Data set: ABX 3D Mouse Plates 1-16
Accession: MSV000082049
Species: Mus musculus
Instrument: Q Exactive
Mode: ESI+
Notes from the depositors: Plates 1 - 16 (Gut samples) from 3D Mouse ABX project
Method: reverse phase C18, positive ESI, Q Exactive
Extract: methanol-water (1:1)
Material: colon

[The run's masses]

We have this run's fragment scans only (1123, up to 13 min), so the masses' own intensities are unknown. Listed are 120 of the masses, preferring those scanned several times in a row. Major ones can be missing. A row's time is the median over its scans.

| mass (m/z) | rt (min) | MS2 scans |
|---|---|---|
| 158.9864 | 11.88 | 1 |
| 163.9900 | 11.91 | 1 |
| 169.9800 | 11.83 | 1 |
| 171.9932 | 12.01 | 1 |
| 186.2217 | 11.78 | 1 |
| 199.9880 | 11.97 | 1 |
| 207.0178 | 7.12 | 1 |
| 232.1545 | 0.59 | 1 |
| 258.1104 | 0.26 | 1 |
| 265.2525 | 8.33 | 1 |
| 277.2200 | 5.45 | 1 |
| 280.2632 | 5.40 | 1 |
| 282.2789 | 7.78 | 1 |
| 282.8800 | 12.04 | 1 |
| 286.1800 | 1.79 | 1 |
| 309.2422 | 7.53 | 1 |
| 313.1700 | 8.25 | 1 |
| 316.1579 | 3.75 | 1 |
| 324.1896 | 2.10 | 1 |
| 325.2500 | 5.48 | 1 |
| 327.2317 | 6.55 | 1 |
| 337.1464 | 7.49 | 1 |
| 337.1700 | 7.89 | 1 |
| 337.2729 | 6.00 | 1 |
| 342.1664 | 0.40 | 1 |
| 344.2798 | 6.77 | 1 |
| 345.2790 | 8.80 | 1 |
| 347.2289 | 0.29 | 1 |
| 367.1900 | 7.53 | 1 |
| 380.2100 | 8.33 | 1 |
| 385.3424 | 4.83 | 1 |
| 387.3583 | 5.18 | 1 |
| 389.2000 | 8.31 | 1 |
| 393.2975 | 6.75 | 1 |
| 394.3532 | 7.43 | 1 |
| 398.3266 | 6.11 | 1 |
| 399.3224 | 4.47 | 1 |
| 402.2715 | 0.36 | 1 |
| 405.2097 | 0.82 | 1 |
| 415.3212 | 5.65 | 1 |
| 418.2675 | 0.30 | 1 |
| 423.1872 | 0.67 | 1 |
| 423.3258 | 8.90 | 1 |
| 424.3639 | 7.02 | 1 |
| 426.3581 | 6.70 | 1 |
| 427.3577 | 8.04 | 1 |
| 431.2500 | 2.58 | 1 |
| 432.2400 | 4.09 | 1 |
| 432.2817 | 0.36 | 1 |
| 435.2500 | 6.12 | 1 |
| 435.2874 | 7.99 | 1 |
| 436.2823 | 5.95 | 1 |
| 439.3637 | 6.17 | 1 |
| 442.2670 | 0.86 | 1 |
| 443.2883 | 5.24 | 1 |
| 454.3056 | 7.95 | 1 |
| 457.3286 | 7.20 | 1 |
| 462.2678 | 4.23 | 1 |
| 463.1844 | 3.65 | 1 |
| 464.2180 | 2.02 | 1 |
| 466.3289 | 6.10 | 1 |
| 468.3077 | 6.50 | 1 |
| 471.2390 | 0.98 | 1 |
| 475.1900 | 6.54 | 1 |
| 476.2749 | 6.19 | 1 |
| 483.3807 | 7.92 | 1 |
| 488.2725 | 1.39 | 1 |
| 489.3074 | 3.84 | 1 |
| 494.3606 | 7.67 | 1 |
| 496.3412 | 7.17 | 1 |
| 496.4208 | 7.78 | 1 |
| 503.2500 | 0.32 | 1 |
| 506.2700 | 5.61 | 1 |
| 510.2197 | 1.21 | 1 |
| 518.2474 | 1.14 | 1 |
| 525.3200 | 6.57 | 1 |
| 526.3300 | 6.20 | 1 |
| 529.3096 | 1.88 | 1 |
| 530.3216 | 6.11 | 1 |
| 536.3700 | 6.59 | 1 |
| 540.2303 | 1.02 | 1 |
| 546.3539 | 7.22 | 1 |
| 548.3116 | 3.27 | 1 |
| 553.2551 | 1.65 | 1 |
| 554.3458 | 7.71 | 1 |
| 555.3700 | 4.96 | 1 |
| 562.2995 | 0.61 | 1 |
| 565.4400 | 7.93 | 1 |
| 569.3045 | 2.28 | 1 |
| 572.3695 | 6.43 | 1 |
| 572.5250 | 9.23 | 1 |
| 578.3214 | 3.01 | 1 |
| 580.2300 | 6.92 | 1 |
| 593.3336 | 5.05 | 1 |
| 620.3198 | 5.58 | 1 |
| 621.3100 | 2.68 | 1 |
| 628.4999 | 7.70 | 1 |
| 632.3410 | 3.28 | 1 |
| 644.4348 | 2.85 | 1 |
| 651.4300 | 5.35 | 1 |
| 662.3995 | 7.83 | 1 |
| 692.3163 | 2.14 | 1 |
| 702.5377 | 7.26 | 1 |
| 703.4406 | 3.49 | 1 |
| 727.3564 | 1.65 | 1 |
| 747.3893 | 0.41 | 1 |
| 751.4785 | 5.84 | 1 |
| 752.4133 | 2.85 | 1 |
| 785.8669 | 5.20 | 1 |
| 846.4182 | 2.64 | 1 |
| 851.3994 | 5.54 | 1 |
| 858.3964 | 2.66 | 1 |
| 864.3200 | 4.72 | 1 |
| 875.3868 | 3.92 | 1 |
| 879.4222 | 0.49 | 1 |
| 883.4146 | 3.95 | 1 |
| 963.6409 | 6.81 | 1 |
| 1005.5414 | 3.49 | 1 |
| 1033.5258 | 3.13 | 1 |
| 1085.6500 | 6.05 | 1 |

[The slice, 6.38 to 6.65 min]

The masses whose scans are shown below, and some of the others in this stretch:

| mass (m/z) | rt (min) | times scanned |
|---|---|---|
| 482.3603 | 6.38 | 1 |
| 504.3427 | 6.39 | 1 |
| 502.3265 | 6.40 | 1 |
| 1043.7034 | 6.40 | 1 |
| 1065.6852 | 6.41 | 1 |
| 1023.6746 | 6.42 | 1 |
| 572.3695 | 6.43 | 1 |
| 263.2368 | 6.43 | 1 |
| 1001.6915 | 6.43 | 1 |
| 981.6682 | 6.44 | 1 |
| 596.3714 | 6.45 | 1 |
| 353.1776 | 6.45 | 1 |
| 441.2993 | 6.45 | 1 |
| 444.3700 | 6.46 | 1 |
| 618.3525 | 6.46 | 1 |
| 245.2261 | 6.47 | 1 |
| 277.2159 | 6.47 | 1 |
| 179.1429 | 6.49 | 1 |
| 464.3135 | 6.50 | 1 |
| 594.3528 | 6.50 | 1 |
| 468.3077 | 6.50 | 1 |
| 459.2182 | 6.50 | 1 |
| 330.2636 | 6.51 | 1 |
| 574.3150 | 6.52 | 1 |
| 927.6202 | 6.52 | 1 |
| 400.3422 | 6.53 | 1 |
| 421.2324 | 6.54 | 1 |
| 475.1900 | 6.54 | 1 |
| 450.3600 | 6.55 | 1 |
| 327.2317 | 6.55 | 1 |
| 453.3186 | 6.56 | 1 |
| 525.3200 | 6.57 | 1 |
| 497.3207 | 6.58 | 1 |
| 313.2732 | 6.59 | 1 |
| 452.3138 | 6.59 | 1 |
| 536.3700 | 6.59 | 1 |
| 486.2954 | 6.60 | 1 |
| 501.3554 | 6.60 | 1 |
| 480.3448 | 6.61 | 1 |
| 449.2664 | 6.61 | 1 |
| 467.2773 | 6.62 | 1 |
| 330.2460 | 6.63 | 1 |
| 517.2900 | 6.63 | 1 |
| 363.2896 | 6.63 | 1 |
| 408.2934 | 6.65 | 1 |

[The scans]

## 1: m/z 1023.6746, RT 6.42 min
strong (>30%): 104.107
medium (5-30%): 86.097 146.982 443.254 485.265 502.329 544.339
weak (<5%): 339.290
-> By mass alone: 104.107 C5H14NO+, 86.097 C5H12N+. Possible markers: 104.107 (choline), 86.097 (leucine or isoleucine immonium). No confident formula. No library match.

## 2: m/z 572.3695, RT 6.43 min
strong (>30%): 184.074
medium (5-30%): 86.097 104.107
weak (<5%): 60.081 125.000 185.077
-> Level 3: LPC 22:4 | C30H54NO7P | [M+H]+.
Peak formulas, by exact mass: m/z 184.074 C5H15NO4P+; m/z 125.000 C2H6O4P+; m/z 104.107 C5H14NO+; m/z 86.097 C5H12N+

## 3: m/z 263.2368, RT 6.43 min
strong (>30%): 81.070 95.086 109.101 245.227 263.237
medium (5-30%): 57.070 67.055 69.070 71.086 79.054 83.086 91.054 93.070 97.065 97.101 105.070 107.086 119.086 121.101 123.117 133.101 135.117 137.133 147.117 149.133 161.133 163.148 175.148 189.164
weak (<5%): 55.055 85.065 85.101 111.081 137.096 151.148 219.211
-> Composition C18H31O+; not identified further.
Peak formulas, by exact mass: m/z 263.237 C18H31O+ precursor; m/z 245.227 C18H29+ loss of H2O; m/z 219.211 C16H27+ loss of C2H4O; m/z 189.164 C14H21+ loss of C4H10O; m/z 175.148 C13H19+ loss of C5H12O; m/z 163.148 C12H19+ loss of C6H12O; m/z 161.133 C12H17+ loss of C6H14O; m/z 151.148 C11H19+ loss of C7H12O; m/z 149.133 C11H17+ loss of C7H14O; m/z 147.117 C11H15+ loss of C7H16O; m/z 137.133 C10H17+ loss of C8H14O; m/z 137.096 C9H13O+ loss of C9H18; m/z 135.117 C10H15+ loss of C8H16O; m/z 133.101 C10H13+ loss of C8H18O; m/z 123.117 C9H15+ loss of C9H16O; m/z 121.101 C9H13+ loss of C9H18O; m/z 119.086 C9H11+ loss of C9H20O; m/z 111.081 C7H11O+ loss of C11H20; m/z 109.101 C8H13+ loss of C10H18O; m/z 107.086 C8H11+ loss of C10H20O; m/z 105.070 C8H9+ loss of C10H22O; m/z 97.101 C7H13+ loss of C11H18O; m/z 97.065 C6H9O+ loss of C12H22; m/z 95.086 C7H11+ loss of C11H20O; m/z 93.070 C7H9+ loss of C11H22O; m/z 91.054 C7H7+ loss of C11H24O; m/z 85.101 C6H13+ loss of C12H18O; m/z 85.065 C5H9O+ loss of C13H22; m/z 83.086 C6H11+ loss of C12H20O; m/z 81.070 C6H9+ loss of C12H22O; m/z 79.054 C6H7+ loss of C12H24O; m/z 71.086 C5H11+ loss of C13H20O; m/z 69.070 C5H9+ loss of C13H22O; m/z 67.055 C5H7+ loss of C13H24O; m/z 57.070 C4H9+; m/z 55.055 C4H7+

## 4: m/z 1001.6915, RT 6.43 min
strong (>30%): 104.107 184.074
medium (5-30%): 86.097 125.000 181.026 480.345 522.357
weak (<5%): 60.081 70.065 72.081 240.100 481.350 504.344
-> By mass alone: 104.107 C5H14NO+, 86.097 C5H12N+. Possible markers: 104.107 (choline). No confident formula. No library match.

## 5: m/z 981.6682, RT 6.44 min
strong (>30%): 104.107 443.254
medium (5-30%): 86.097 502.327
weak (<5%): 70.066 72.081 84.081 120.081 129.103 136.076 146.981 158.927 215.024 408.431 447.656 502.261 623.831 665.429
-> Tentative composition C48H100N2NaO12P2+. Another ion of the same compound would help confirm this.
Peak formulas, by exact mass: m/z 502.327 C24H50NNaO6P+; m/z 104.107 C5H14NO+; m/z 86.097 C5H12N+

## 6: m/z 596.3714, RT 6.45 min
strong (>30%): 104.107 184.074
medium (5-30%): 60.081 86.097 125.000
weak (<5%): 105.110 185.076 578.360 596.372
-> lysophosphatidylcholine; LPC 24:6; C32H54NO7P; [M+H]+. The chain is known only by its carbons and double bonds.
Peak formulas, by exact mass: m/z 596.372 C32H55NO7P+ precursor; m/z 184.074 C5H15NO4P+; m/z 125.000 C2H6O4P+; m/z 104.107 C5H14NO+; m/z 86.097 C5H12N+; m/z 60.081 C3H10N+

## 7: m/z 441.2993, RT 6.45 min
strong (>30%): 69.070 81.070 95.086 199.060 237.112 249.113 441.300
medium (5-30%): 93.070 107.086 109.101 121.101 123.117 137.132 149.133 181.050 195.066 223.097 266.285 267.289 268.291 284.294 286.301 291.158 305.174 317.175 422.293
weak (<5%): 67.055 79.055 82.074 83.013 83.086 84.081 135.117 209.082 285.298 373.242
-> Likely formula C28H40O4 ([M+H]+, ion C28H41O4+). A better scan would help confirm this.
Possible structures for C28H40O4 [M+H]+ (probability): CC(C)=CCCC(C)=CCC1(CC=C(C)C)C(=O)C(CC=C(C)C)=C(O)C(C(=O)O)=C1C: 0.04; CC(=O)C1=C(O)C2(CC=C(C)C)CC(CC=C(C)C)C(C)(C)C(CC=C(C)C)(C1=O)C2=O: 0.03; CC(C)=CCC(=O)C1=C(O)C2(C)CC(CC=C(C)C)C(C)(C)C(CC=C(C)C)(C1=O)C2=O: 0.03; CC(=O)c1c(O)cc(OCC=C(C)CCC=C(C)C)c(CC=C(C)CCC=C(C)C)c1O: 0.03; something else: 0.87
Peak formulas, by exact mass: m/z 441.300 C28H41O4+ precursor; m/z 317.175 C19H25O4+ loss of C9H16; m/z 305.174 C18H25O4+ loss of C10H16; m/z 249.113 C14H17O4+ loss of C14H24; m/z 237.112 C13H17O4+; m/z 223.097 C12H15O4+; m/z 209.082 C11H13O4+; m/z 195.066 C10H11O4+; m/z 181.050 C9H9O4+; m/z 149.133 C11H17+; m/z 137.132 C10H17+; m/z 135.117 C10H15+; m/z 123.117 C9H15+; m/z 121.101 C9H13+; m/z 109.101 C8H13+; m/z 107.086 C8H11+; m/z 95.086 C7H11+; m/z 93.070 C7H9+; m/z 83.013 C4H3O2+; m/z 81.070 C6H9+; m/z 69.070 C5H9+; m/z 67.055 C5H7+

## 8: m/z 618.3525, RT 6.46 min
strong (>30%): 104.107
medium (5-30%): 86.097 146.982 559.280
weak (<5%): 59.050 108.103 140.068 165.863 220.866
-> Appears at about the same time as scan 6, and the two masses fit one molecule, C32H54NO7P, as [M+H]+ there and [M+Na]+ here. Probably LPC 24:6, C32H54NO7P, as [M+Na]+.
Peak formulas, by exact mass: m/z 559.280 C29H45NaO7P+ loss of C3H9N; m/z 146.982 C2H5NaO4P+; m/z 104.107 C5H14NO+; m/z 86.097 C5H12N+

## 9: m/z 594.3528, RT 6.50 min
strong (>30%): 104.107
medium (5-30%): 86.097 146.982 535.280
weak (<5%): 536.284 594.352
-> Appears at about the same time as scan 2, and together they fit one molecule, C30H54NO7P, as [M+H]+ there and [M+Na]+ here. A weak lead: LPC 22:4, C30H54NO7P, [M+Na]+.
Peak formulas, by exact mass: m/z 594.352 C30H54NNaO7P+ precursor; m/z 535.280 C27H45NaO7P+ loss of C3H9N; m/z 146.982 C2H5NaO4P+; m/z 104.107 C5H14NO+; m/z 86.097 C5H12N+

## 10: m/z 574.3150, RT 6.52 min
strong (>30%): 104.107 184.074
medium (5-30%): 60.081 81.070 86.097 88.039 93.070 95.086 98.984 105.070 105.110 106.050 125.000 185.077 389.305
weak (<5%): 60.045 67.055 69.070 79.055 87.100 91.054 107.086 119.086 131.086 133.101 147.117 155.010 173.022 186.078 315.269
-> Probably LPS 22:4, C28H48NO9P, as [M+H]+.
Peak formulas, by exact mass: m/z 389.305 C25H41O3+ loss of C3H8NO6P; m/z 315.269 C22H35O+; m/z 184.074 C5H15NO4P+; m/z 155.010 C3H8O5P+; m/z 131.086 C10H11+; m/z 125.000 C2H6O4P+; m/z 107.086 C8H11+; m/z 106.050 C3H8NO3+; m/z 105.070 C8H9+; m/z 104.107 C5H14NO+; m/z 98.984 H4O4P+; m/z 95.086 C7H11+; m/z 93.070 C7H9+; m/z 91.054 C7H7+; m/z 88.039 C3H6NO2+; m/z 86.097 C5H12N+; m/z 81.070 C6H9+; m/z 67.055 C5H7+; m/z 60.081 C3H10N+; m/z 60.045 C2H6NO+

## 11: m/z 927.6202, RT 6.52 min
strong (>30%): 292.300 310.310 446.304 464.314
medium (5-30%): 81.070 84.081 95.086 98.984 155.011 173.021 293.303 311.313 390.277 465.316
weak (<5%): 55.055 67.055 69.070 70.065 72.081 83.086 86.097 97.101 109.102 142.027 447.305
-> Tentative composition C46H93N2O12P2+.
Peak formulas, by exact mass: m/z 464.314 C23H47NO6P+; m/z 446.304 C23H45NO5P+; m/z 390.277 C20H41NO4P+; m/z 310.310 C20H40NO+; m/z 292.300 C20H38N+; m/z 173.021 C3H10O6P+; m/z 155.011 C3H8O5P+; m/z 142.027 C2H9NO4P+; m/z 98.984 H4O4P+; m/z 97.101 C7H13+; m/z 95.086 C7H11+; m/z 86.097 C5H12N+; m/z 84.081 C5H10N+; m/z 83.086 C6H11+; m/z 81.070 C6H9+; m/z 70.065 C4H8N+

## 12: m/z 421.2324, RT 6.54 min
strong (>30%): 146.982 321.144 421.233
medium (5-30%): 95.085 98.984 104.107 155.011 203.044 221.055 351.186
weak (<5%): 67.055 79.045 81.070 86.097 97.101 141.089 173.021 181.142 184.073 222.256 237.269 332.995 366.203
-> [M+Na]+ of C18H39O7P, probably Tri(butoxyethyl)phosphate, CCCCOCCOP(=O)(OCCOCCCC)OCCOCCCC.
Possible structures for C18H39O7P [M+Na]+ (probability): Tri(butoxyethyl)phosphate, CCCCOCCOP(=O)(OCCOCCCC)OCCOCCCC: 0.82; tris[2-(2-methylpropoxy)ethyl] phosphate, CC(C)COCCOP(=O)(OCCOCC(C)C)OCCOCC(C)C: 0.03; something else: 0.15
Peak formulas, by exact mass: m/z 421.233 C18H39NaO7P+ precursor; m/z 321.144 C12H27NaO6P+ loss of C6H12O; m/z 221.055 C6H15NaO5P+; m/z 203.044 C6H13NaO4P+; m/z 146.982 C2H5NaO4P+; m/z 141.089 C6H14NaO2+; m/z 97.101 C7H13+; m/z 95.085 C7H11+; m/z 81.070 C6H9+

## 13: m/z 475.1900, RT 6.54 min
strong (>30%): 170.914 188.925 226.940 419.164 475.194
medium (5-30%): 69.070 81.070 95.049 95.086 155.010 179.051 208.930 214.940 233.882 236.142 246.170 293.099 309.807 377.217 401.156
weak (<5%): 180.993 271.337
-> By mass alone: 95.086 C7H11+, 95.049 C6H7O+, 81.070 C6H9+, 69.070 C5H9+. No confident formula. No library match.

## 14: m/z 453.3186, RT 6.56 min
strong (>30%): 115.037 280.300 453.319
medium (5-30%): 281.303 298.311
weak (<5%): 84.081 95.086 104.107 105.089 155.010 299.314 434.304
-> Tentative composition C22H47NO6P+. What was isolated is the M+1 isotope of that ion.

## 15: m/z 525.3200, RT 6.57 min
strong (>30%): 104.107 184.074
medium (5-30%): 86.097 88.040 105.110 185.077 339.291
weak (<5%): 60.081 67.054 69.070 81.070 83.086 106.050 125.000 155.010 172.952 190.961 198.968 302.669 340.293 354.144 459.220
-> By mass alone: 104.107 C5H14NO+, 88.040 C3H6NO2+, 86.097 C5H12N+. Possible markers: 104.107 (choline). No confident formula. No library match.

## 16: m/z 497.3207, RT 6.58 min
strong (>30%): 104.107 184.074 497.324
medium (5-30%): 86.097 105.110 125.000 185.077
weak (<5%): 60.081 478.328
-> By mass alone: 104.107 C5H14NO+, 86.097 C5H12N+. Possible markers: 104.107 (choline). No confident formula. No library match.

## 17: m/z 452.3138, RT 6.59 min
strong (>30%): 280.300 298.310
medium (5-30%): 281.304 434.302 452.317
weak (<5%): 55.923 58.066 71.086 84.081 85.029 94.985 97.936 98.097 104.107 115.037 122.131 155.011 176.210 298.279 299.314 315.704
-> A weak lead: LPE O-17:1, C22H46NO6P, [M+H]+.
Peak formulas, by exact mass: m/z 452.317 C22H47NO6P+ precursor; m/z 298.310 C19H40NO+ loss of C3H7O5P; m/z 280.300 C19H38N+ loss of C3H9O6P; m/z 84.081 C5H10N+

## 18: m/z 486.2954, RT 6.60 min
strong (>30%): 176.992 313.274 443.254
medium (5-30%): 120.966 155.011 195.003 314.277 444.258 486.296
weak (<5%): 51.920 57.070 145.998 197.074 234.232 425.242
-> Probably LPE O-18:2, C23H46NO6P, as [M+Na]+.
Peak formulas, by exact mass: m/z 486.296 C23H46NNaO6P+ precursor; m/z 443.254 C21H41NaO6P+ loss of C2H5N; m/z 425.242 C21H39NaO5P+ loss of C2H7NO; m/z 313.274 C19H37O3+ loss of C4H9NNaO3P; m/z 195.003 C3H9NaO6P+; m/z 176.992 C3H7NaO5P+; m/z 57.070 C4H9+

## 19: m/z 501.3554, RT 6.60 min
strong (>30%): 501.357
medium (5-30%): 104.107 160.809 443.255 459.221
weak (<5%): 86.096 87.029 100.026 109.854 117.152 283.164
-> By mass alone: 104.107 C5H14NO+, 86.096 C5H12N+. Possible markers: 104.107 (choline), 86.096 (leucine or isoleucine immonium). No confident formula. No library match.

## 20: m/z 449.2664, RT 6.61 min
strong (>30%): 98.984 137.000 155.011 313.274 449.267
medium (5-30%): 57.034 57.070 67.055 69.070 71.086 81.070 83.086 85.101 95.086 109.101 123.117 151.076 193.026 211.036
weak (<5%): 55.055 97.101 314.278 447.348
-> Likely formula C22H41O7P ([M+H]+, ion C22H42O7P+). Another ion of the same compound would help confirm this.
Peak formulas, by exact mass: m/z 449.267 C22H42O7P+ precursor; m/z 313.274 C19H37O3+ loss of C3H5O4P; m/z 211.036 C6H12O6P+; m/z 193.026 C6H10O5P+; m/z 155.011 C3H8O5P+; m/z 151.076 C9H11O2+; m/z 137.000 C3H6O4P+; m/z 123.117 C9H15+; m/z 109.101 C8H13+; m/z 98.984 H4O4P+; m/z 97.101 C7H13+; m/z 95.086 C7H11+; m/z 85.101 C6H13+; m/z 83.086 C6H11+; m/z 81.070 C6H9+; m/z 71.086 C5H11+; m/z 69.070 C5H9+; m/z 67.055 C5H7+; m/z 57.070 C4H9+; m/z 57.034 C3H5O+

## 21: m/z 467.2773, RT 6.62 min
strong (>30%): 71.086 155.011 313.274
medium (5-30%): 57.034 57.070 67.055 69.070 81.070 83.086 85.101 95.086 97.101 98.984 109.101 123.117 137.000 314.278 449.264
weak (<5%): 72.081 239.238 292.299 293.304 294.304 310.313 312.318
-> Tentative composition C22H44O8P+.
Peak formulas, by exact mass: m/z 313.274 C19H37O3+ loss of C3H7O5P; m/z 155.011 C3H8O5P+; m/z 137.000 C3H6O4P+; m/z 123.117 C9H15+; m/z 109.101 C8H13+; m/z 98.984 H4O4P+; m/z 97.101 C7H13+; m/z 95.086 C7H11+; m/z 85.101 C6H13+; m/z 83.086 C6H11+; m/z 81.070 C6H9+; m/z 71.086 C5H11+; m/z 69.070 C5H9+; m/z 67.055 C5H7+; m/z 57.070 C4H9+; m/z 57.034 C3H5O+

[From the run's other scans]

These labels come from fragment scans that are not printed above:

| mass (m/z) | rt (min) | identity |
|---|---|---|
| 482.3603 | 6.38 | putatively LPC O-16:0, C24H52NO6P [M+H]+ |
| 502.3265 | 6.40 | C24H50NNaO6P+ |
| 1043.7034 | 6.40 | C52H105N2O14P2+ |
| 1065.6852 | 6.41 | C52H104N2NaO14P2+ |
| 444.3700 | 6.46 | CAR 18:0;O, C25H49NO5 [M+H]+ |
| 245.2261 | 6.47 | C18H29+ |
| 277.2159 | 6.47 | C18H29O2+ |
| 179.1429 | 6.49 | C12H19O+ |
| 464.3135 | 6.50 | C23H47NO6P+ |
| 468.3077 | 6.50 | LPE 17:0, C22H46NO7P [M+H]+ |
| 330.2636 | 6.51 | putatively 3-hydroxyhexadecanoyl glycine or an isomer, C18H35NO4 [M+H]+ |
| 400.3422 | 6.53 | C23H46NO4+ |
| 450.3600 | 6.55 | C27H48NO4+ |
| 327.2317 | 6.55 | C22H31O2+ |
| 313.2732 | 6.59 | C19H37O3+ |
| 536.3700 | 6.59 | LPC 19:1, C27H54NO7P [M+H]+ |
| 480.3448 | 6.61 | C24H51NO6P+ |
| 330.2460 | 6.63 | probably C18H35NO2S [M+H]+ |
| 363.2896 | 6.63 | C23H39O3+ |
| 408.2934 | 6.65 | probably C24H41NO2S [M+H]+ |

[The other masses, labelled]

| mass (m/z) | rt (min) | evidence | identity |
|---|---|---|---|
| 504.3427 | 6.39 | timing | probably [M+Na]+ of the molecule that gives 482.3603 (putatively LPC O-16:0) |
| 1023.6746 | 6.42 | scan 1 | unknown |
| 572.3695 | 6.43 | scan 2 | LPC 22:4, C30H54NO7P [M+H]+ |
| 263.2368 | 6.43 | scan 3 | C18H31O+ |
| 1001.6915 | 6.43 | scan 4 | unknown |
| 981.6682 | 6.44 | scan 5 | tentatively C48H100N2NaO12P2+ |
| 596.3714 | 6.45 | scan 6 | LPC 24:6, C32H54NO7P [M+H]+ |
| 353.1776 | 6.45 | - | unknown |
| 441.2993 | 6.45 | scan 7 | probably C28H40O4 [M+H]+ |
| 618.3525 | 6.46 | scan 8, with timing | probably [M+Na]+ of the molecule that gives 596.3714 (LPC 24:6) |
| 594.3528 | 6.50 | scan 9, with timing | probably [M+Na]+ of the molecule that gives 572.3695 (LPC 22:4) |
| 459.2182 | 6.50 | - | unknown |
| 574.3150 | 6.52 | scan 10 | likely LPS 22:4, C28H48NO9P [M+H]+ |
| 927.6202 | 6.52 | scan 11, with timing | probably [2M+H]+ of the molecule that gives 486.2954 (likely LPE O-18:2) |
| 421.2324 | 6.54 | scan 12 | likely Tri(butoxyethyl)phosphate, C18H39O7P [M+Na]+, usually a lab contaminant |
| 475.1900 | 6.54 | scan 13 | unknown |
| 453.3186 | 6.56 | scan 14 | perhaps an isotope peak of C22H47NO6P+ |
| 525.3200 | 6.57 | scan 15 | unknown |
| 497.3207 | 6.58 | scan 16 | unknown |
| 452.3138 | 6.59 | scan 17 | tentatively LPE O-17:1, C22H46NO6P [M+H]+ |
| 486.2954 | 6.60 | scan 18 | likely LPE O-18:2, C23H46NO6P [M+Na]+ |
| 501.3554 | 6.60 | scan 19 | unknown |
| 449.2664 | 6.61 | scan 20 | probably C22H41O7P [M+H]+ |
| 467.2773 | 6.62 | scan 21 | tentatively C22H44O8P+ |
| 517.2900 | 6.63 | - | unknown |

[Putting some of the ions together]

- At 6.38 min, 2 masses probably come from one molecule, putatively LPC O-16:0 (C24H52NO6P): 482.3603 [M+H]+ and 504.3427 [M+Na]+.
- At 6.43 min, 2 masses probably come from one molecule, LPC 22:4 (C30H54NO7P): 572.3695 [M+H]+ and 594.3528 [M+Na]+.
- At 6.45 min, 2 masses probably come from one molecule, LPC 24:6 (C32H54NO7P): 596.3714 [M+H]+ and 618.3525 [M+Na]+.
- At 6.60 min, 2 masses probably come from one molecule, likely LPE O-18:2 (C23H46NO6P): 486.2954 [M+Na]+ and 927.6202 [2M+H]+.